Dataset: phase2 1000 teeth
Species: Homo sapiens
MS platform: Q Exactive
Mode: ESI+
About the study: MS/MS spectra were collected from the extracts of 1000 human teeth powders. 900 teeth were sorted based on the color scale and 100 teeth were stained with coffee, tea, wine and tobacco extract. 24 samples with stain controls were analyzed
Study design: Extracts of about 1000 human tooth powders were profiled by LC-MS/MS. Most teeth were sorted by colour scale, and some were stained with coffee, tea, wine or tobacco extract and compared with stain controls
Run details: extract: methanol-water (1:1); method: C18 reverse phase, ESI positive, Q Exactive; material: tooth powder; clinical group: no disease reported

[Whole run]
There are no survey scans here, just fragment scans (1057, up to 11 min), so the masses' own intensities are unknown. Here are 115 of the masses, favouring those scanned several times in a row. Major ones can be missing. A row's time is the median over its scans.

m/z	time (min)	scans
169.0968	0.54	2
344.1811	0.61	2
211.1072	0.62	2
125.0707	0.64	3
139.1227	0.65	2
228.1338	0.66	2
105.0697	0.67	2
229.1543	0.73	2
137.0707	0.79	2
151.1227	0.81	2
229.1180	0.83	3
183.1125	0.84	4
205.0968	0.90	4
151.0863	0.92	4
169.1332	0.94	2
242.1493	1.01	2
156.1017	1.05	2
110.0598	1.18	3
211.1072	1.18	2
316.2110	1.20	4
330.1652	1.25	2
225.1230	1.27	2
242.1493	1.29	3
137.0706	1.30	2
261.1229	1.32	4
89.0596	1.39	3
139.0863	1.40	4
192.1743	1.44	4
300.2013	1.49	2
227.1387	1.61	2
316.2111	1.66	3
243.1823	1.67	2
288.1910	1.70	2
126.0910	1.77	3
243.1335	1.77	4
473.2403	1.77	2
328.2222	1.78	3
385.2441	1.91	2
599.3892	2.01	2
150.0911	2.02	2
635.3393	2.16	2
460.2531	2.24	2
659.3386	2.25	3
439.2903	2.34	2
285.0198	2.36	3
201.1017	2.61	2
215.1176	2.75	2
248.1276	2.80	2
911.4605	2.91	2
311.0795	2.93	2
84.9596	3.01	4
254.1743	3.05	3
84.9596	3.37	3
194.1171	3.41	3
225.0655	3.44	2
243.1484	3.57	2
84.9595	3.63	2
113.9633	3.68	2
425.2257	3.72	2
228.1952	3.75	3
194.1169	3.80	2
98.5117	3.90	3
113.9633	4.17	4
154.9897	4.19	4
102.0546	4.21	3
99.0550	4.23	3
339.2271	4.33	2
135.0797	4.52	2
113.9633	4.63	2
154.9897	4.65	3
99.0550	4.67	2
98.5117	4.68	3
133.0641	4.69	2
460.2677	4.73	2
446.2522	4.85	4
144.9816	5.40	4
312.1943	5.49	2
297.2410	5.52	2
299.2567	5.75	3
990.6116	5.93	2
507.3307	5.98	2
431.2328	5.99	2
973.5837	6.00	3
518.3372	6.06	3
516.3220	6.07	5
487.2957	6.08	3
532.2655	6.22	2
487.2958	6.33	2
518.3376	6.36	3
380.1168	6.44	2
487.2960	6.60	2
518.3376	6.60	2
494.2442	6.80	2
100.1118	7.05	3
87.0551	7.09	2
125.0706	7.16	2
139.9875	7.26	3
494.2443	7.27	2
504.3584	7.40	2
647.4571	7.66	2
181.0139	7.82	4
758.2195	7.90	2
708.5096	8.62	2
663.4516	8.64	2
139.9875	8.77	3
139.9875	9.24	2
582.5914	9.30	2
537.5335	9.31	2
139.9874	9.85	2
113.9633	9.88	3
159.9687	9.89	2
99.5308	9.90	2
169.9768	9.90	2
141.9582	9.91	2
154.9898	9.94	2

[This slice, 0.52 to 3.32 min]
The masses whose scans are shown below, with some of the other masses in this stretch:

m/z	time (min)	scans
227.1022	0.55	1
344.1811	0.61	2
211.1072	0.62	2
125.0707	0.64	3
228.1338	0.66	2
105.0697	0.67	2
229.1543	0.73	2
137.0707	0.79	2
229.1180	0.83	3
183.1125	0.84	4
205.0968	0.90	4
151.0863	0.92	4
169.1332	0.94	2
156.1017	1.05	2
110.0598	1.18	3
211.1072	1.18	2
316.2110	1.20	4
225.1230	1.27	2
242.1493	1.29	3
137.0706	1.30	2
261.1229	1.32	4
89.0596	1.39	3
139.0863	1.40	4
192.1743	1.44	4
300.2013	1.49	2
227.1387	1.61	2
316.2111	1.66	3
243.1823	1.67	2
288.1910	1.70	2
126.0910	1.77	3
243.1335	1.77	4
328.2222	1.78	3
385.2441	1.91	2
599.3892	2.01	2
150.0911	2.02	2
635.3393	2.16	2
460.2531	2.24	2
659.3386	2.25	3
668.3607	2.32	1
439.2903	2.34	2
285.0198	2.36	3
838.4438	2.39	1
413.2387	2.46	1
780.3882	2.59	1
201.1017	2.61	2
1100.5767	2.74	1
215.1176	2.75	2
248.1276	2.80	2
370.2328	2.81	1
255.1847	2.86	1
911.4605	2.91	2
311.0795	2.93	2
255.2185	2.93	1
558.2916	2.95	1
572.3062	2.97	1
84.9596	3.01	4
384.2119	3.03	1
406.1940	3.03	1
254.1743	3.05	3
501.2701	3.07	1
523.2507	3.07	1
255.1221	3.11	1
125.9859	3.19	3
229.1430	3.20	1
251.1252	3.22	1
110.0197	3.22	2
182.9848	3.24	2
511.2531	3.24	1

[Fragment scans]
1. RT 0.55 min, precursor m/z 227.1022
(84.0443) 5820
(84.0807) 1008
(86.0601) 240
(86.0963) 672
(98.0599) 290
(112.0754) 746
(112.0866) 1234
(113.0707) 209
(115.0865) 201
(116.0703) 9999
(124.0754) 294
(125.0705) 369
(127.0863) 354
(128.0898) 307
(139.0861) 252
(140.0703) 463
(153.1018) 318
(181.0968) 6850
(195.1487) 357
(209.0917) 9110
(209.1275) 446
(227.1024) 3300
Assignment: Ion formula C10H15N2O4+; adduct and structure open. May be an in-source fragment. (p = 1.00).
Peaks:
  227.1024 = precursor
  209.0917 = C10H13N2O3+ (loss of H2O)
  181.0968 = C9H13N2O2+ (loss of CH2O2)
  140.0703 = C7H10NO2+ (loss of C3H5NO2)
  116.0703 = C5H10NO2+ (loss of C5H5NO2)
  112.0754 = C6H10NO+ (loss of C4H5NO3)
  86.0963 = C5H12N+ (loss of C5H3NO4)
  84.0807 = C5H10N+ (loss of C5H5NO4)
  84.0443 = C4H6NO+ (loss of C6H9NO3)

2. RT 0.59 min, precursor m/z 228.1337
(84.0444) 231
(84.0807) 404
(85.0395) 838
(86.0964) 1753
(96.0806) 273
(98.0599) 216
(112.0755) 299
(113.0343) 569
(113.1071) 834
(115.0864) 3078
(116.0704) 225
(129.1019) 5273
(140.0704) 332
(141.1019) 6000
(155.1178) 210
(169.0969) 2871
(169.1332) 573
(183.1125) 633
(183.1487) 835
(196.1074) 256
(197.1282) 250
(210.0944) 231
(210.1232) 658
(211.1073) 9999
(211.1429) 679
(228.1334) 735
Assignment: Ion formula C10H18N3O3+; adduct and structure open. (p = 0.99).
Peaks:
  228.1334 = precursor
  211.1073 = C10H15N2O3+ (loss of NH3)
  210.1232 = C10H16N3O2+ (loss of H2O)
  183.1125 = C9H15N2O2+ (loss of CH3NO)
  169.1332 = C9H17N2O+ (loss of CHNO2)
  169.0969 = C8H13N2O2+ (loss of C2H5NO)
  141.1019 = C7H13N2O+ (loss of C3H5NO2)
  129.1019 = C6H13N2O+ (loss of C4H5NO2)
  115.0864 = C5H11N2O+ (loss of C5H7NO2)
  113.1071 = C6H13N2+ (loss of C4H5NO3)
  113.0343 = C4H5N2O2+ (loss of C6H13NO)
  86.0964 = C5H12N+ (loss of C5H6N2O3)
  85.0395 = C3H5N2O+ (loss of C7H13NO2)
  84.0807 = C5H10N+ (loss of C5H8N2O3)
Structure candidates for C10H17N3O3 [M+H]+, most likely first:
  CC(C)CC1NC(=O)C(CC(N)=O)NC1=O (0.11)
  Cordycedipeptide A, CCC(C)C1NC(=O)C(CC(N)=O)NC1=O (0.04)
  other (0.85)

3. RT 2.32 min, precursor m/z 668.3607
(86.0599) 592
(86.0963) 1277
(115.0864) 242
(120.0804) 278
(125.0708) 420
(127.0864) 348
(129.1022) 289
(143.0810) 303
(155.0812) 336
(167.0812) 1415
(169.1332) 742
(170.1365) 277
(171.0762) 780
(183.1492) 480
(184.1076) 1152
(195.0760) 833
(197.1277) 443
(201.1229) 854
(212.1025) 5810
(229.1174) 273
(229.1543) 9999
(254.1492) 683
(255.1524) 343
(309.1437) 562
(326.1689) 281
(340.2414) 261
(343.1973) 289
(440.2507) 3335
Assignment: Ion C30H50N7O10+, likely [M+H]+ of C30H49N7O10; structure open. (p = 0.94).
Peaks:
  309.1437 = C15H21N2O5+
  254.1492 = C12H20N3O3+
  229.1543 = C11H21N2O3+
  212.1025 = C9H14N3O3+
  201.1229 = C9H17N2O3+
  197.1277 = C10H17N2O2+
  195.0760 = C9H11N2O3+
  184.1076 = C8H14N3O2+
  183.1492 = C10H19N2O+
  171.0762 = C7H11N2O3+
  169.1332 = C9H17N2O+
  167.0812 = C8H11N2O2+
  125.0708 = C6H9N2O+
  86.0963 = C5H12N+
  86.0599 = C4H8NO+

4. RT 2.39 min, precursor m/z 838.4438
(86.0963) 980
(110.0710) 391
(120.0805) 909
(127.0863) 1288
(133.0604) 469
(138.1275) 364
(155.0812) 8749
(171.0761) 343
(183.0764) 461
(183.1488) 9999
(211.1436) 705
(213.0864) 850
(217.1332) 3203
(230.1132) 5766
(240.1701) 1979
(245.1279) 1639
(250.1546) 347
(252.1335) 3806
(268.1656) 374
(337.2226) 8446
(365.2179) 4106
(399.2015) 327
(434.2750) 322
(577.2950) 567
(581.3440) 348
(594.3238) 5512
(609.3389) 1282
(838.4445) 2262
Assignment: Ion C41H60N9O10+, likely [M+H]+ of C41H59N9O10; structure open. (p = 0.95).
Peaks:
  838.4445 = precursor
  252.1335 = C12H18N3O3+
  245.1279 = C14H17N2O2+
  240.1701 = C12H22N3O2+
  230.1132 = C9H16N3O4+
  217.1332 = C13H17N2O+
  213.0864 = C9H13N2O4+
  211.1436 = C11H19N2O2+
  183.1488 = C10H19N2O+
  183.0764 = C8H11N2O3+
  155.0812 = C7H11N2O2+
  133.0604 = C4H9N2O3+
  127.0863 = C6H11N2O+
  120.0805 = C8H10N+
  86.0963 = C5H12N+
Structure candidates for C41H59N9O10 [M+H]+, most likely first:
  CCC(C)C(NC(=O)C1CCCN1C(=O)CNC(=O)C1CCCN1C(=O)C(Cc1ccccc1)NC(=O)C1CCCN1)C(=O)N1CCCC1C(=O)NC(CC(N)=O)C(=O)O (0.45)
  CC(C)CC(NC(=O)C1CCCN1C(=O)CNC(=O)C1CCCN1C(=O)C(Cc1ccccc1)NC(=O)C1CCCN1)C(=O)N1CCCC1C(=O)NC(CC(N)=O)C(=O)O (in silico) (0.04)
  other (0.51)

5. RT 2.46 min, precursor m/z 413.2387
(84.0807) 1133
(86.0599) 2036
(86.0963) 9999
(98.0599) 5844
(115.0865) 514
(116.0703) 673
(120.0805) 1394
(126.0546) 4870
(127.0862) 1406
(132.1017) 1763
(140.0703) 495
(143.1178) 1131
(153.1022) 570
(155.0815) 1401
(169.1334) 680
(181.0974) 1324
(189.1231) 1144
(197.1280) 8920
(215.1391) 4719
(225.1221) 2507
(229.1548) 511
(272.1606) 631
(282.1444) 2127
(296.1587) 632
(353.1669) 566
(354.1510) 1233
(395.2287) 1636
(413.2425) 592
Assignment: Tentative composition C19H33N4O6+. (p = 0.67).
Peaks:
  413.2425 = precursor
  395.2287 = C19H31N4O5+ (loss of H2O)
  296.1587 = C14H22N3O4+ (loss of C5H11NO2)
  282.1444 = C13H20N3O4+ (loss of C6H13NO2)
  272.1606 = C12H22N3O4+ (loss of C7H11NO2)
  229.1548 = C11H21N2O3+ (loss of C8H12N2O3)
  225.1221 = C11H17N2O3+ (loss of C8H16N2O3)
  215.1391 = C10H19N2O3+ (loss of C9H14N2O3)
  197.1280 = C10H17N2O2+
  189.1231 = C8H17N2O3+
  181.0974 = C9H13N2O2+
  169.1334 = C9H17N2O+
  155.0815 = C7H11N2O2+
  153.1022 = C8H13N2O+
  143.1178 = C7H15N2O+
  140.0703 = C7H10NO2+
  132.1017 = C6H14NO2+
  127.0862 = C6H11N2O+
  126.0546 = C6H8NO2+
  120.0805 = C8H10N+
  116.0703 = C5H10NO2+
  115.0865 = C5H11N2O+
  98.0599 = C5H8NO+
  86.0963 = C5H12N+
  86.0599 = C4H8NO+
  84.0807 = C5H10N+

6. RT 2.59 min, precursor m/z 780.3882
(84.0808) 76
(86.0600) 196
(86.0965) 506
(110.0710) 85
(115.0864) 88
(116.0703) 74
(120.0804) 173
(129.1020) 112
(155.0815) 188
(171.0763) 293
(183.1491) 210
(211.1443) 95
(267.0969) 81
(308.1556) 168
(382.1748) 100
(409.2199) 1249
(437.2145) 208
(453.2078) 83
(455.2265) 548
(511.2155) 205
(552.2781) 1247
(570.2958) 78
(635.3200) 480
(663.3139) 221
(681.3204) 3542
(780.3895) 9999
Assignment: Ion C37H55N7NaO10+, likely [M+Na]+ of C37H55N7O10; structure open. (p = 0.96).
Peaks:
  780.3895 = precursor
  308.1556 = C10H22N5O6+
  183.1491 = C10H19N2O+
  171.0763 = C7H11N2O3+
  155.0815 = C7H11N2O2+
  120.0804 = C8H10N+
  86.0965 = C5H12N+
  86.0600 = C4H8NO+
Structure candidates for C37H55N7O10 [M+Na]+, most likely first:
  CC(NC(=O)C(N)C(C)C)C(=O)N1CCCC1C(=O)NC(Cc1ccccc1)C(=O)N1CCCC1C(=O)NC(CCC(=O)O)C(=O)NC(C(=O)O)C(C)C (in silico) (0.21)
  other (0.79)

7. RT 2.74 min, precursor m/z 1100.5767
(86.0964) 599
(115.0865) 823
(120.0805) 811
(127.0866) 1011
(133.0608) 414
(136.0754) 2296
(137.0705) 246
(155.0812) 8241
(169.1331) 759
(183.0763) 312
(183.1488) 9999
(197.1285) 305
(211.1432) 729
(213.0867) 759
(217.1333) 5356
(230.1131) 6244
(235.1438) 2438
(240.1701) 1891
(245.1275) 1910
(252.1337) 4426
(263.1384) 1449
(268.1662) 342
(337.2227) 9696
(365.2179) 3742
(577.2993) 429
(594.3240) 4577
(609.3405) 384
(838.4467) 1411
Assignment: Tentatively CCC(C)C(NC(=O)C1CCCN1C(=O)CNC(=O)C1CCCN1C(=O)C(Cc1ccccc1)NC(=O)C1CCCN1C(=O)C(Cc1ccc(O)cc1)NC(=O)C(N)C(C)C)C(=O)N1CCCC1C(=O)NC(CC(N)=O)C(=O)O or a related isomer (C55H77N11O13, [M+H]+). (p = 0.51). Likely class: Carboxylic acids and derivatives.
Peaks:
  263.1384 = C14H19N2O3+
  252.1337 = C12H18N3O3+
  245.1275 = C14H17N2O2+
  240.1701 = C12H22N3O2+
  235.1438 = C13H19N2O2+
  230.1131 = C9H16N3O4+
  217.1333 = C13H17N2O+
  213.0867 = C9H13N2O4+
  211.1432 = C11H19N2O2+
  183.1488 = C10H19N2O+
  169.1331 = C9H17N2O+
  155.0812 = C7H11N2O2+
  136.0754 = C8H10NO+
  133.0608 = C4H9N2O3+
  127.0866 = C6H11N2O+
  120.0805 = C8H10N+
  115.0865 = C5H11N2O+
  86.0964 = C5H12N+
Structure candidates for C55H77N11O13 [M+H]+, most likely first:
  CCC(C)C(NC(=O)C1CCCN1C(=O)CNC(=O)C1CCCN1C(=O)C(Cc1ccccc1)NC(=O)C1CCCN1C(=O)C(Cc1ccc(O)cc1)NC(=O)C(N)C(C)C)C(=O)N1CCCC1C(=O)NC(CC(N)=O)C(=O)O (0.20)
  other (0.80)

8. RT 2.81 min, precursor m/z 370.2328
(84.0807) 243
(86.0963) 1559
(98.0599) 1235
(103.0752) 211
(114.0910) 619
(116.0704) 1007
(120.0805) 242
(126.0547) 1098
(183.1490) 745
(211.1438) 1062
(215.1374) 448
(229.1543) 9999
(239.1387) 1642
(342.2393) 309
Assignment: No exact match. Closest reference: diprotin A, CCC(C)C(N)C(=O)N1CCCC1C(=O)NC(C(=O)O)C(C)CC ([M+H]+ 342.2387), shifted by +27.9949 (+CO). Likely C18H31N3O5, observed as [M+H]+. Treat the relationship as a lead only.
Peaks:
  342.2393 = C17H32N3O4+ (loss of CO)
  239.1387 = C12H19N2O3+ (loss of C6H13NO2)
  229.1543 = C11H21N2O3+ (loss of C7H11NO2)
  211.1438 = C11H19N2O2+ (loss of C7H13NO3)
  183.1490 = C10H19N2O+ (loss of C8H13NO4)
  126.0547 = C6H8NO2+
  116.0704 = C5H10NO2+
  114.0910 = C6H12NO+
  98.0599 = C5H8NO+
  86.0963 = C5H12N+
  84.0807 = C5H10N+

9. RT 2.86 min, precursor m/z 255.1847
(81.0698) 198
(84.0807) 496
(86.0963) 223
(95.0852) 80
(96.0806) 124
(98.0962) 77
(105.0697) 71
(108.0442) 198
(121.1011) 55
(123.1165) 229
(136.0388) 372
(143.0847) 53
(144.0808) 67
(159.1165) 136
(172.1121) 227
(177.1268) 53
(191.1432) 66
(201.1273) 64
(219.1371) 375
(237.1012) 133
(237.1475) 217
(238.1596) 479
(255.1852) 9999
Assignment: Ion formula C17H23N2+; adduct and structure open. (p = 0.94).
Peaks:
  255.1852 = precursor
  238.1596 = C17H20N+ (loss of NH3)
  172.1121 = C12H14N+ (loss of C5H9N)
  159.1165 = C12H15+ (loss of C5H8N2)
  144.0808 = C10H10N+ (loss of C7H13N)
  143.0847 = C11H11+ (loss of C6H12N2)
  123.1165 = C9H15+ (loss of C8H8N2)
  121.1011 = C9H13+ (loss of C8H10N2)
  105.0697 = C8H9+ (loss of C9H14N2)
  98.0962 = C6H12N+ (loss of C11H11N)
  96.0806 = C6H10N+ (loss of C11H13N)
  95.0852 = C7H11+ (loss of C10H12N2)
  86.0963 = C5H12N+ (loss of C12H11N)
  84.0807 = C5H10N+ (loss of C12H13N)
  81.0698 = C6H9+ (loss of C11H14N2)

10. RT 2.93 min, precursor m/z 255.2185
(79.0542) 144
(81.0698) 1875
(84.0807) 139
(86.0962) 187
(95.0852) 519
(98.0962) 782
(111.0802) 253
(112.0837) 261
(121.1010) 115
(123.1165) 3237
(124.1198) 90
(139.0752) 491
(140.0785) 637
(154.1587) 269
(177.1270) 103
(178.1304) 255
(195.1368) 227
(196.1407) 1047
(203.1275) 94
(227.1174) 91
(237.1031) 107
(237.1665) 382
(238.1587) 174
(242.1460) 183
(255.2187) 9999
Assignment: Fragments with one fitting formula: 154.1587 C10H20N+, 98.0962 C6H12N+, 86.0962 C5H12N+. Formula: undetermined. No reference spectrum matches.

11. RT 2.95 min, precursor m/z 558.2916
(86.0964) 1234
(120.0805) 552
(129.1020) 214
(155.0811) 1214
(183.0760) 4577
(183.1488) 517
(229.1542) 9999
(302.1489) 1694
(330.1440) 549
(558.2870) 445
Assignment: Ion C28H40N5O7+, likely [M+H]+ of C28H39N5O7; structure open. A better scan would help confirm this. (p = 0.89).
Peaks:
  558.2870 = precursor
  330.1440 = C17H20N3O4+
  302.1489 = C16H20N3O3+
  229.1542 = C11H21N2O3+
  183.1488 = C10H19N2O+
  183.0760 = C8H11N2O3+
  155.0811 = C7H11N2O2+
  120.0805 = C8H10N+
  86.0964 = C5H12N+
Structure candidates for C28H39N5O7 [M+H]+, most likely first:
  CCC(C)C(NC(=O)C1CCCN1C(=O)C(Cc1ccccc1)NC(=O)C(C)NC(=O)C1CCC(=O)N1)C(=O)O (in silico) (0.08)
  CC(C)CC(NC(=O)C1CCCN1C(=O)C(Cc1ccccc1)NC(=O)C(C)NC(=O)C1CCC(=O)N1)C(=O)O (in silico) (0.05)
  other (0.87)

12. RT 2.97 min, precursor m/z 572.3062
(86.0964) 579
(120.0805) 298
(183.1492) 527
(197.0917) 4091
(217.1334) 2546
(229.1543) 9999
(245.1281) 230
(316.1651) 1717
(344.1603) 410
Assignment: Ion C29H42N5O7+, likely [M+H]+ of C29H41N5O7; structure open. (p = 0.98).
Peaks:
  344.1603 = C18H22N3O4+
  316.1651 = C17H22N3O3+
  229.1543 = C11H21N2O3+
  217.1334 = C13H17N2O+
  197.0917 = C9H13N2O3+
  183.1492 = C10H19N2O+
  86.0964 = C5H12N+

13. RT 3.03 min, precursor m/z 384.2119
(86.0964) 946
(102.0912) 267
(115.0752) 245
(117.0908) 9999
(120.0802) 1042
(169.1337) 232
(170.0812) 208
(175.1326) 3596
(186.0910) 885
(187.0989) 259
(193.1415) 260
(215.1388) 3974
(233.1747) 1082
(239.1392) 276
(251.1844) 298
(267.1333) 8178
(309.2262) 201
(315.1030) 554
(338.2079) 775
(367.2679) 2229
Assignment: Tentative composition C18H30N3O6+. (p = 0.51).
Peaks:
  338.2079 = C17H28N3O4+ (loss of CH2O2)
  267.1333 = C13H19N2O4+ (loss of C5H11NO2)
  233.1747 = C12H25O4+ (loss of C6H5N3O2)
  215.1388 = C10H19N2O3+ (loss of C8H11NO3)
  186.0910 = C12H12NO+
  175.1326 = C9H19O3+
  120.0802 = C8H10N+
  117.0908 = C6H13O2+
  86.0964 = C5H12N+

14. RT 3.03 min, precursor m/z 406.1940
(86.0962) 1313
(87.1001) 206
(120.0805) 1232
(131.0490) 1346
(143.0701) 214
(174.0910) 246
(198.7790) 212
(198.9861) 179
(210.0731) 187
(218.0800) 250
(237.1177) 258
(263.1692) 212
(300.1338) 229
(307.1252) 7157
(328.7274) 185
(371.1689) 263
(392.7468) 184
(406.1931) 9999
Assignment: Fragments with one fitting formula: 120.0805 C8H10N+, 86.0962 C5H12N+. Possible markers: 120.0805 (phenylalanine immonium), 86.0962 (leucine or isoleucine immonium). Formula: undetermined. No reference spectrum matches.

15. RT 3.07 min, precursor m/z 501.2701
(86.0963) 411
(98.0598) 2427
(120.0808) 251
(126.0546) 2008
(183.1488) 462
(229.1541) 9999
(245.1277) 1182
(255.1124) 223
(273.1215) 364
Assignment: Ion formula C26H37N4O6+; adduct and structure open. (p = 0.98).
Peaks:
  245.1277 = C14H17N2O2+
  229.1541 = C11H21N2O3+
  183.1488 = C10H19N2O+
  126.0546 = C6H8NO2+
  98.0598 = C5H8NO+
  86.0963 = C5H12N+

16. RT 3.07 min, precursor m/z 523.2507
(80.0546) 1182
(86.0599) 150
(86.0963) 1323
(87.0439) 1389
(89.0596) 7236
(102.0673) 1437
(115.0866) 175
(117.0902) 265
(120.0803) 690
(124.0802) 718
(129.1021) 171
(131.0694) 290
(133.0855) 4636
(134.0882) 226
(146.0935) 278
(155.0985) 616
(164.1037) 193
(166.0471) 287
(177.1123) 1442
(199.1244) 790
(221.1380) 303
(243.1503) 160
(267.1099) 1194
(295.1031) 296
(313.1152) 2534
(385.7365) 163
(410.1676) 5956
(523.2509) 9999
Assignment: Ion C26H36N4NaO6+, likely [M+Na]+ of C26H36N4O6; structure open. This ion alone may not settle the call. (p = 0.91).
Peaks:
  523.2509 = precursor
  410.1676 = C20H25N3NaO5+ (loss of C6H11NO)
  313.1152 = C15H18N2NaO4+
  295.1031 = C12H15N4O5+
  267.1099 = C14H16N2NaO2+
  131.0694 = C6H11O3+
  120.0803 = C8H10N+
  87.0439 = C4H7O2+
  86.0963 = C5H12N+

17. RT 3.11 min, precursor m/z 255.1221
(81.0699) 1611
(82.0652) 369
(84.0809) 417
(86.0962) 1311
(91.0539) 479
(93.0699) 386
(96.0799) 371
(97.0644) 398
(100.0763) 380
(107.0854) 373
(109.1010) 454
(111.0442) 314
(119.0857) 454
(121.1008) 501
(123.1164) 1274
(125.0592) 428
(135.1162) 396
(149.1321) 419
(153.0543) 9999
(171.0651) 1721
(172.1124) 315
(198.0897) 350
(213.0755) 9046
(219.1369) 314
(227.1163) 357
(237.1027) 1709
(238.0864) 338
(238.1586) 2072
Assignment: Losses from the precursor: C3H6 to 213.0755. Fragments with one fitting formula: 153.0543 C8H9O3+, 123.1164 C9H15+, 121.1008 C9H13+, 86.0962 C5H12N+, 81.0699 C6H9+. Formula: undetermined. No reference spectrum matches.

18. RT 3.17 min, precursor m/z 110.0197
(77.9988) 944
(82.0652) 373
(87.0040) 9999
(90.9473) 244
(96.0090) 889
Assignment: Likely inorganic or metal-containing ion. (p = 0.92)

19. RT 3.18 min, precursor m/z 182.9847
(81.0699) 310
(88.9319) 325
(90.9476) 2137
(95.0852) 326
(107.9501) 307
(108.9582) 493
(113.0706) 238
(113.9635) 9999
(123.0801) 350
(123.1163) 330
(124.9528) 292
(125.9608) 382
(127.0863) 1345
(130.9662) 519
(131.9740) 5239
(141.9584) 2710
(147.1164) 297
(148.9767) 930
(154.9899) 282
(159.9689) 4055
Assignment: Reads as iron adduct ion (FeC5H7N2O2+). (p = 0.91)

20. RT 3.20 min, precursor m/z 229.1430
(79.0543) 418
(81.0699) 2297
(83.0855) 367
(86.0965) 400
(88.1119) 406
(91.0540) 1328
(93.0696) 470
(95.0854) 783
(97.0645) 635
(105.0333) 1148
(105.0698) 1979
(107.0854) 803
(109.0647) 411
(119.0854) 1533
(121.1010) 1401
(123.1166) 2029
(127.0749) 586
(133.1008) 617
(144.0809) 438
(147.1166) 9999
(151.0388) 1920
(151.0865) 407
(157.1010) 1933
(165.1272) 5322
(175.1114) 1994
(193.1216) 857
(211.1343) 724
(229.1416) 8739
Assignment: Level 3: C12H20O4 | [M+H]+ | FA 12:2;O2 or isomer. The places of the oxygens and of any double bond are not determined.
Peaks:
  229.1416 = precursor
  193.1216 = C12H17O2+ (loss of 2 H2O)
  175.1114 = C12H15O+ (loss of 3 H2O)
  165.1272 = C11H17O+ (loss of CH2O2 + H2O)
  157.1010 = C12H13+
  147.1166 = C11H15+
  133.1008 = C10H13+
  127.0749 = C7H11O2+ (loss of C5H10O2)
  123.1166 = C9H15+ (loss of C3H6O4)
  121.1010 = C9H13+ (loss of C3H8O4)
  119.0854 = C9H11+
  109.0647 = C7H9O+ (loss of C5H12O3)
  107.0854 = C8H11+ (loss of C4H10O4)
  105.0698 = C8H9+
  97.0645 = C6H9O+ (loss of C6H12O3)
  95.0854 = C7H11+ (loss of C5H10O4)
  93.0696 = C7H9+ (loss of C5H12O4)
  91.0540 = C7H7+
  83.0855 = C6H11+ (loss of C6H10O4)
  81.0699 = C6H9+ (loss of C6H12O4)
  79.0543 = C6H7+ (loss of C6H14O4)

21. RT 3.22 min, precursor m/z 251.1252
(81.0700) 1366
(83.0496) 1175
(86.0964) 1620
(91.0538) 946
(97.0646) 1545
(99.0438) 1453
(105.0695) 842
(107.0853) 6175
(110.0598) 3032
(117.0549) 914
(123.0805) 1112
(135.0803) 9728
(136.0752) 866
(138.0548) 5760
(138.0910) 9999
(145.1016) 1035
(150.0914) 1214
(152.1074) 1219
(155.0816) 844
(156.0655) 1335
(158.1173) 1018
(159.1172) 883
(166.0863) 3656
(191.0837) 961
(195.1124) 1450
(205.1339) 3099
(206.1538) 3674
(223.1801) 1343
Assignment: Comes out with scan 20, and the two masses fit one molecule, C12H20O4, as [M+H]+ there and [M+Na]+ here. Without that clue: Fragments with one fitting formula: 158.1173 C8H16NO2+, 123.0805 C8H11O+, 117.0549 C5H9O3+, 107.0853 C8H11+, 99.0438 C5H7O2+, 97.0646 C6H9O+, 86.0964 C5H12N+, 83.0496 C5H7O+, 81.0700 C6H9+. Possible markers: 86.0964 (leucine or isoleucine immonium). Formula: undetermined. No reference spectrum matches.

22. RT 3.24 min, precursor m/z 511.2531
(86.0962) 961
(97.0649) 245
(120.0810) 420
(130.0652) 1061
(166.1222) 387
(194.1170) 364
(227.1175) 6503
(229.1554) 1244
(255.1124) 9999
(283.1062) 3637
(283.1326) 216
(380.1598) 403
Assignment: Ion C27H35N4O6+, likely [M+H]+ of C27H34N4O6; structure open. (p = 0.94).
Peaks:
  380.1598 = C21H22N3O4+ (loss of C6H13NO2)
  283.1062 = C16H15N2O3+
  255.1124 = C15H15N2O2+
  227.1175 = C14H15N2O+
  130.0652 = C9H8N+
  120.0810 = C8H10N+
  86.0962 = C5H12N+

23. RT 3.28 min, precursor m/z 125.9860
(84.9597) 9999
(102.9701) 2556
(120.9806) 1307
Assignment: Reads as calcium adduct ion (CaC3H4NO2+). (p = 0.65)

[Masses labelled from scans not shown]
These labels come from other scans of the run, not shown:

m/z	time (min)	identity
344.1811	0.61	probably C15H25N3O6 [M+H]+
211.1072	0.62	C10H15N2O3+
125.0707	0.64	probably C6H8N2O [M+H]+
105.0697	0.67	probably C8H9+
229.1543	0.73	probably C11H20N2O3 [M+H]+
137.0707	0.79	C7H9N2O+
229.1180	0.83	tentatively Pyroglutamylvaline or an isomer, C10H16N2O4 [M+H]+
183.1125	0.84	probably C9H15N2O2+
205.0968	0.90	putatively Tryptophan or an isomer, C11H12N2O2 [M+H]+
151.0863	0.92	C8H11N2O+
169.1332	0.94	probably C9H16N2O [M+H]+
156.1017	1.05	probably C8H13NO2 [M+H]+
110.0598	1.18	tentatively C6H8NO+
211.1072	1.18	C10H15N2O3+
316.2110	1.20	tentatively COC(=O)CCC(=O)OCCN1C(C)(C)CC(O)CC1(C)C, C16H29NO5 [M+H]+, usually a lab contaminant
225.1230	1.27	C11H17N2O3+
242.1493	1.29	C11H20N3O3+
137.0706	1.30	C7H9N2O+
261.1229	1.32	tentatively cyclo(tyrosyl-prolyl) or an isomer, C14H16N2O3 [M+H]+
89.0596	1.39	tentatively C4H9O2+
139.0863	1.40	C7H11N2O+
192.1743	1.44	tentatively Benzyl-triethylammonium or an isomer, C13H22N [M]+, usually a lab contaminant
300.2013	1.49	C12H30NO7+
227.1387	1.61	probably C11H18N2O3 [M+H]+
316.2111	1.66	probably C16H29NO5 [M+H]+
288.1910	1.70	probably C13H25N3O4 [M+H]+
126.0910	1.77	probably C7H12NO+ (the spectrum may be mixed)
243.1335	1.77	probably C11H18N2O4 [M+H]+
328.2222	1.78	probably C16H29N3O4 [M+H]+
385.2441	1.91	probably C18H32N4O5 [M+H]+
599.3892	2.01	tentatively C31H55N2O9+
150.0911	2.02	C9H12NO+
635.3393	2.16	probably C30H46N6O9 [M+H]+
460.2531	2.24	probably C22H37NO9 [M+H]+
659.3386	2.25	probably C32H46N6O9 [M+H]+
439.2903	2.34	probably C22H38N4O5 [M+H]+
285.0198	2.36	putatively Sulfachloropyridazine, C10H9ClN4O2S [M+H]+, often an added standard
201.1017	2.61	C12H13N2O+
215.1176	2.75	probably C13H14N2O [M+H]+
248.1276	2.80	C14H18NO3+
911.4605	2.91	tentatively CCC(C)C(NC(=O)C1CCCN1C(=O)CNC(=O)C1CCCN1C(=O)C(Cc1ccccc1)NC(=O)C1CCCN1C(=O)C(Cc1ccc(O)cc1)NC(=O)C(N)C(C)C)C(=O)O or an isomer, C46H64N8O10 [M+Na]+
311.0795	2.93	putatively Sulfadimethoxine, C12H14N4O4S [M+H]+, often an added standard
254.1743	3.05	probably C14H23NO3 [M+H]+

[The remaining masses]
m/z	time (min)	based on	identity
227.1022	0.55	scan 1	C10H15N2O4+
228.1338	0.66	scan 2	C10H18N3O3+
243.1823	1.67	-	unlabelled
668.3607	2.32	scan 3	probably C30H49N7O10 [M+H]+
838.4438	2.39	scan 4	probably C41H59N9O10 [M+H]+
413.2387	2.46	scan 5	tentatively C19H33N4O6+
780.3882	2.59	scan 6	probably C37H55N7O10 [M+Na]+
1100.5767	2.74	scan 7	tentatively CCC(C)C(NC(=O)C1CCCN1C(=O)CNC(=O)C1CCCN1C(=O)C(Cc1ccccc1)NC(=O)C1CCCN1C(=O)C(Cc1ccc(O)cc1)NC(=O)C(N)C(C)C)C(=O)N1CCCC1C(=O)NC(CC(N)=O)C(=O)O or an isomer, C55H77N11O13 [M+H]+
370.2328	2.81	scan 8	probably C18H31N3O5 [M+H]+
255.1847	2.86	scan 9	C17H23N2+
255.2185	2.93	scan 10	unlabelled
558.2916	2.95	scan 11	probably C28H39N5O7 [M+H]+
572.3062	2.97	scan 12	probably C29H41N5O7 [M+H]+
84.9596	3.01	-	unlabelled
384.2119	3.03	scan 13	tentatively C18H30N3O6+
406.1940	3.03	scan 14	unlabelled
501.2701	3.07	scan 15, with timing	probably [M+H]+ of the molecule that gives 523.2507 (C26H36N4O6)
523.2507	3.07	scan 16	probably C26H36N4O6 [M+Na]+
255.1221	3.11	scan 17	unlabelled
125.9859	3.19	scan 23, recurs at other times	probably a calcium adduct ion (perhaps background, or a peak's tail)
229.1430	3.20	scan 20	tentatively FA 12:2;O2 or an isomer, C12H20O4 [M+H]+
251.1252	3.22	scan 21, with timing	probably [M+Na]+ of the molecule that gives 229.1430 (tentatively FA 12:2;O2 or an isomer)
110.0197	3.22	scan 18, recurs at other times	probably an inorganic or metal-containing ion (perhaps background, or a peak's tail)
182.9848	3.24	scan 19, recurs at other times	probably an iron adduct ion (perhaps background, or a peak's tail)
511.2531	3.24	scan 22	probably C27H34N4O6 [M+H]+

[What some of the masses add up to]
- At 3.07 min, 2 masses probably come from one molecule, C26H36N4O6: 523.2507 [M+Na]+ and 501.2701 [M+H]+.
- At 3.20 min, 2 masses probably come from one molecule, tentatively FA 12:2;O2 or an isomer (C12H20O4): 229.1430 [M+H]+ and 251.1252 [M+Na]+.